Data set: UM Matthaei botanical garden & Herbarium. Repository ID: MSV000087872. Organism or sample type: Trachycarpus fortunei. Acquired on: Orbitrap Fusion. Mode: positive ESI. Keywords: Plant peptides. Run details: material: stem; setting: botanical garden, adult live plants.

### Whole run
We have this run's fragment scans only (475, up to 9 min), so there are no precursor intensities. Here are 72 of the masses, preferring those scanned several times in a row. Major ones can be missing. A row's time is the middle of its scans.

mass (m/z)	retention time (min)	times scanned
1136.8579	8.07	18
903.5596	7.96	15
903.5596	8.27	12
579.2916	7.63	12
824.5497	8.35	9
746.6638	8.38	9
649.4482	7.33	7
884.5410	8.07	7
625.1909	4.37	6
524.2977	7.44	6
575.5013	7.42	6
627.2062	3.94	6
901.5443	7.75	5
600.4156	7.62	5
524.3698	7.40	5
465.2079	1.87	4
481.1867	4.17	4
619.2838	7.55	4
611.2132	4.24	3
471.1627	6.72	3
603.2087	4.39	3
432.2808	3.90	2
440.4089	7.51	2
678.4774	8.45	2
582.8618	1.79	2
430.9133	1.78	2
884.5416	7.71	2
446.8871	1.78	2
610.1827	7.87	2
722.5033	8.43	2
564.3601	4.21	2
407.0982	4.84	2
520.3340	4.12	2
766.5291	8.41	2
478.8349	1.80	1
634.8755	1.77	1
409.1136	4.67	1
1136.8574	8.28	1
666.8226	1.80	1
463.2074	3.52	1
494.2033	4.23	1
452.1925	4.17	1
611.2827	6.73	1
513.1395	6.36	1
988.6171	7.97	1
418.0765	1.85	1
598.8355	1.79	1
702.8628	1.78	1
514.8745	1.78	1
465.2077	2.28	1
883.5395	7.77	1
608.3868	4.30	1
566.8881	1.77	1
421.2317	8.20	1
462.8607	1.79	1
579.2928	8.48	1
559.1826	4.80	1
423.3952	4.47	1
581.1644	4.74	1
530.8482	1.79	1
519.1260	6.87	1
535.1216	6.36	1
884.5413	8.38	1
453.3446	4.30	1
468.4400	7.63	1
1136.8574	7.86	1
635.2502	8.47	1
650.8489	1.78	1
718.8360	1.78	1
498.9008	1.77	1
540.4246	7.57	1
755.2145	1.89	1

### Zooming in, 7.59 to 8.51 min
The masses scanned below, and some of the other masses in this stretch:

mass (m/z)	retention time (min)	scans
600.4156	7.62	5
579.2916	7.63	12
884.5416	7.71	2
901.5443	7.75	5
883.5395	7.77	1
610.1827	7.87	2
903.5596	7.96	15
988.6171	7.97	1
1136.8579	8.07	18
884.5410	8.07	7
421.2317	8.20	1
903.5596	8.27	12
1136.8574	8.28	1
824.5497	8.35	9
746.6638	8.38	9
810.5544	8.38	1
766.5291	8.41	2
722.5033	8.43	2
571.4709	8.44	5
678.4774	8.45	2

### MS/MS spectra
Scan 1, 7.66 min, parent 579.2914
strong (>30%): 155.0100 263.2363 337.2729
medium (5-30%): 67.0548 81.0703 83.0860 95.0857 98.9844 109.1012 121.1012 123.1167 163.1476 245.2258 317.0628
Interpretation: Tentative composition C27H48O11P+. Estimated probability 0.81.
Fragment ions:
  67.0548: C5H7+
  81.0703: C6H9+
  83.0860: C6H11+
  95.0857: C7H11+
  98.9844: H4O4P+
  109.1012: C8H13+
  121.1012: C9H13+
  123.1167: C9H15+
  155.0100: C3H8O5P+
  163.1476: C12H19+
  245.2258: C18H29+
  263.2363: C18H31O+
  317.0628: C9H18O10P+
  337.2729: C21H37O3+

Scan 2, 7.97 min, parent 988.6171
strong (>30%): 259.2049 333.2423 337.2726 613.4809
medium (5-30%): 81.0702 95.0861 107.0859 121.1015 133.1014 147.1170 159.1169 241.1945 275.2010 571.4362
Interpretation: Low-mass fragments fit 159.1169 C12H15+, 147.1170 C11H15+, 133.1014 C10H13+, 121.1015 C9H13+, 107.0859 C8H11+, 95.0861 C7H11+, 81.0702 C6H9+. Formula: undetermined. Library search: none.

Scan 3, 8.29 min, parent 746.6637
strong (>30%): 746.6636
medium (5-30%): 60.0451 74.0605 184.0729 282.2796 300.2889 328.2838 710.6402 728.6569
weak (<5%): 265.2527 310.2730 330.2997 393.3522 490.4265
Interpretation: Precursor ion composition C47H88NO5+; no structure assigned.
Fragment ions:
  60.0451: C2H6NO+
  74.0605: C3H8NO+
  265.2527: C18H33O+
  282.2796: C18H36NO+
  300.2889: C18H38NO2+
  310.2730: C19H36NO2+
  328.2838: C19H38NO3+
  330.2997: C19H40NO3+
  393.3522: C29H45+
  490.4265: C31H56NO3+
  728.6569: C47H86NO4+ loss of H2O
  746.6636: precursor

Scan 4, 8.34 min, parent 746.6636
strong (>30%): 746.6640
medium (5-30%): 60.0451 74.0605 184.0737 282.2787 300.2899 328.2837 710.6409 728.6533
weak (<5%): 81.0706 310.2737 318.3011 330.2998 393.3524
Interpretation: Neutral losses: H2O to 728.6533, 2 H2O to 710.6409. Low-mass fragments fit 81.0706 C6H9+, 74.0605 C3H8NO+, 60.0451 C2H6NO+. Tentative formulas, best first: C45H89NNaO5+, score 0.16. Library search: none.

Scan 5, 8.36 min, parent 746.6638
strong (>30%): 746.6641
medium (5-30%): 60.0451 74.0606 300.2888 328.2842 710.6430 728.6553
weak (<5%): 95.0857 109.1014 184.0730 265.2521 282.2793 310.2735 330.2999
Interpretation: Precursor ion composition C47H88NO5+; no structure assigned.
Fragment ions:
  60.0451: C2H6NO+
  74.0606: C3H8NO+
  95.0857: C7H11+
  109.1014: C8H13+
  265.2521: C18H33O+
  282.2793: C18H36NO+
  300.2888: C18H38NO2+
  310.2735: C19H36NO2+
  328.2842: C19H38NO3+
  330.2999: C19H40NO3+
  710.6430: C47H84NO3+ loss of 2 H2O
  728.6553: C47H86NO4+ loss of H2O
  746.6641: precursor

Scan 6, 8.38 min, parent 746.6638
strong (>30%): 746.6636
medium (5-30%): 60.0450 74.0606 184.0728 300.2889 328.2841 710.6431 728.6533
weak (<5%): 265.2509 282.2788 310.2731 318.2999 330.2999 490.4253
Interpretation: Formula only (level 4): ion C47H88NO5+; adduct uncertain.
Fragment ions:
  60.0450: C2H6NO+
  74.0606: C3H8NO+
  282.2788: C18H36NO+
  300.2889: C18H38NO2+
  310.2731: C19H36NO2+
  318.2999: C18H40NO3+
  328.2841: C19H38NO3+
  330.2999: C19H40NO3+
  490.4253: C31H56NO3+
  710.6431: C47H84NO3+ loss of 2 H2O
  728.6533: C47H86NO4+ loss of H2O
  746.6636: precursor

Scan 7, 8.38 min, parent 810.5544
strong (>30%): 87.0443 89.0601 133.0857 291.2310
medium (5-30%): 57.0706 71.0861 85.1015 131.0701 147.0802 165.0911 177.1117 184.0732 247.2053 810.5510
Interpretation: Ion C41H80NO14+, likely [M+NH4]+ of C41H76O14; structure open. Estimated probability 0.93.
Fragment ions:
  57.0706: C4H9+
  71.0861: C5H11+
  85.1015: C6H13+
  87.0443: C4H7O2+
  89.0601: C4H9O2+
  131.0701: C6H11O3+
  133.0857: C6H13O3+
  147.0802: C10H11O+
  165.0911: C10H13O2+
  177.1117: C8H17O4+
  247.2053: C17H27O+
  291.2310: C19H31O2+
  810.5510: precursor
Ranked candidates for C41H76O14 [M+NH4]+:
  CCCCCCCCCc1ccc(OCCOCCOCCOCCOCCOCCOCCOCCOCCOCCOCCOCCOCCO)cc1 46%
  CCCCCCC(C)(C)c1ccc(OCCOCCOCCOCCOCCOCCOCCOCCOCCOCCOCCOCCOCCO)cc1 7%
  CCC(C)CCC(CC)c1ccc(OCCOCCOCCOCCOCCOCCOCCOCCOCCOCCOCCOCCOCCO)cc1 5%
  CCCCCC(C)(CC)c1ccc(OCCOCCOCCOCCOCCOCCOCCOCCOCCOCCOCCOCCOCCO)cc1 4%
  not listed 38%

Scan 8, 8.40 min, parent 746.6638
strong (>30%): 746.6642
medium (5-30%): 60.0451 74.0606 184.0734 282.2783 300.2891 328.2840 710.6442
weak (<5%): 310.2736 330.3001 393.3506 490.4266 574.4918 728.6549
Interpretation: Precursor ion composition C47H88NO5+; no structure assigned.
Fragment ions:
  60.0451: C2H6NO+
  74.0606: C3H8NO+
  282.2783: C18H36NO+
  300.2891: C18H38NO2+
  310.2736: C19H36NO2+
  328.2840: C19H38NO3+
  330.3001: C19H40NO3+
  393.3506: C29H45+
  490.4266: C31H56NO3+
  710.6442: C47H84NO3+ loss of 2 H2O
  728.6549: C47H86NO4+ loss of H2O
  746.6642: precursor

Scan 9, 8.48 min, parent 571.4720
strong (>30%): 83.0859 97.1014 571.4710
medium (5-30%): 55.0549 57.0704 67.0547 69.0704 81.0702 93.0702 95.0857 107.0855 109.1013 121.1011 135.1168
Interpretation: Composition C37H63O4+; not identified further. Estimated probability 0.99. Likely class: Glycerolipids.
Fragment ions:
  55.0549: C4H7+
  57.0704: C4H9+
  67.0547: C5H7+
  69.0704: C5H9+
  81.0702: C6H9+
  83.0859: C6H11+
  93.0702: C7H9+
  95.0857: C7H11+
  97.1014: C7H13+
  107.0855: C8H11+
  109.1013: C8H13+
  121.1011: C9H13+
  135.1168: C10H15+
  571.4710: precursor

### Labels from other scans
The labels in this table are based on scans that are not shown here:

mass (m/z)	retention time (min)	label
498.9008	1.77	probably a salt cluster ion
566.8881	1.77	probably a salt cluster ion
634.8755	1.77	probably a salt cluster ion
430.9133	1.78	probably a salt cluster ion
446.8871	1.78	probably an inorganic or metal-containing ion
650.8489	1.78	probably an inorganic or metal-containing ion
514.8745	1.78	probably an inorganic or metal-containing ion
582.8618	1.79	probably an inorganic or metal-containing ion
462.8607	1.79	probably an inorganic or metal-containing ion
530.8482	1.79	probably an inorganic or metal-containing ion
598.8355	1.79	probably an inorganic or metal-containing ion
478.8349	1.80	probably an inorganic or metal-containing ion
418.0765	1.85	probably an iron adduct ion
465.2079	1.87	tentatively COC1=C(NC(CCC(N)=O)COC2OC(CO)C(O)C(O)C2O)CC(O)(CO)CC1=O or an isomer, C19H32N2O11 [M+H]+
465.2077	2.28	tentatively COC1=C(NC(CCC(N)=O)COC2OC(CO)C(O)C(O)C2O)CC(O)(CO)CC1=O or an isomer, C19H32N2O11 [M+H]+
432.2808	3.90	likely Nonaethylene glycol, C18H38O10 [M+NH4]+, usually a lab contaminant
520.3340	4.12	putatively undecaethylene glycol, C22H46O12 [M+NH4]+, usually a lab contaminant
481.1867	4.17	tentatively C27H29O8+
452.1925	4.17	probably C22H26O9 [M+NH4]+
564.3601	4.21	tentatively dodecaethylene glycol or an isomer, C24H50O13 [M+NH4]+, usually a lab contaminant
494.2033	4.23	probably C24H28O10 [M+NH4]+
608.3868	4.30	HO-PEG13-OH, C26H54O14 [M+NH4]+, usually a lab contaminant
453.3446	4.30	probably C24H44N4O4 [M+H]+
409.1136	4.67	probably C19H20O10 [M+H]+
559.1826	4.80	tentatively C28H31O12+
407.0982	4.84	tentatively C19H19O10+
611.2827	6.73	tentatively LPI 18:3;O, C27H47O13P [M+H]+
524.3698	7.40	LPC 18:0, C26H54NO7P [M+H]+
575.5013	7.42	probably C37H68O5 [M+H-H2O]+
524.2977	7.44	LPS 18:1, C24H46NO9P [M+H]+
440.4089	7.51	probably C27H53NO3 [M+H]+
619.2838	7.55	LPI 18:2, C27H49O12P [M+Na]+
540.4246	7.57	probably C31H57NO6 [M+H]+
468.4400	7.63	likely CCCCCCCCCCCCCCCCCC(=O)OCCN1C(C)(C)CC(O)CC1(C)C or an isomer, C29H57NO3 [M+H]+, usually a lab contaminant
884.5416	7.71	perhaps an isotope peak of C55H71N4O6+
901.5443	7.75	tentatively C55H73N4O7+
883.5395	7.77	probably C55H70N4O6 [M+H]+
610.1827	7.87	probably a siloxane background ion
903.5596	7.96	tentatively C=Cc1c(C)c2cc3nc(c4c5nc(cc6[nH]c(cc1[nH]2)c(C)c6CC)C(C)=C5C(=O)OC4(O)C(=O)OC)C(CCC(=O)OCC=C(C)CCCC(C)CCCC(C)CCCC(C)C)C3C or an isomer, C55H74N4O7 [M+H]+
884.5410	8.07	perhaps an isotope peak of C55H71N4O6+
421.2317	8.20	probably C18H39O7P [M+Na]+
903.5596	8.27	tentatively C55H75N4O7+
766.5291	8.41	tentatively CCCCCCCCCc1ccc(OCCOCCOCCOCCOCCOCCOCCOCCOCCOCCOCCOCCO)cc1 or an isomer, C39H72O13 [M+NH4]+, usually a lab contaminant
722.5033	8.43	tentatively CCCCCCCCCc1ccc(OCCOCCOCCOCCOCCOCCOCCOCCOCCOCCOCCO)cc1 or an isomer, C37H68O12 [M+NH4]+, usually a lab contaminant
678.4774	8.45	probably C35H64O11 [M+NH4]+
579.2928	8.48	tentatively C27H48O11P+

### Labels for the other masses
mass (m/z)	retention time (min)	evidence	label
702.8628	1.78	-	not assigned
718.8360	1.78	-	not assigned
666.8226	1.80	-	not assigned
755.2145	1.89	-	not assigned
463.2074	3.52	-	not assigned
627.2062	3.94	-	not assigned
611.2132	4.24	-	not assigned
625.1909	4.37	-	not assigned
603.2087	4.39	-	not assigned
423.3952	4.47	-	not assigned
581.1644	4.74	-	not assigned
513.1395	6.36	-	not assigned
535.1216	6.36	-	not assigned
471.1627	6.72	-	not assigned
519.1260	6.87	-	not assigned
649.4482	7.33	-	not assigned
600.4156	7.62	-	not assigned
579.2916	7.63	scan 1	tentatively C27H48O11P+
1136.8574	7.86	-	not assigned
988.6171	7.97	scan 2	not assigned
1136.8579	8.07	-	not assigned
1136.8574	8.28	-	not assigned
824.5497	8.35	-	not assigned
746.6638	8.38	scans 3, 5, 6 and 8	C47H88NO5+
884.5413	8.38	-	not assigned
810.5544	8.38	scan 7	probably C41H76O14 [M+NH4]+
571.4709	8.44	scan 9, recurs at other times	C37H63O4+ (perhaps background, or a peak's tail)
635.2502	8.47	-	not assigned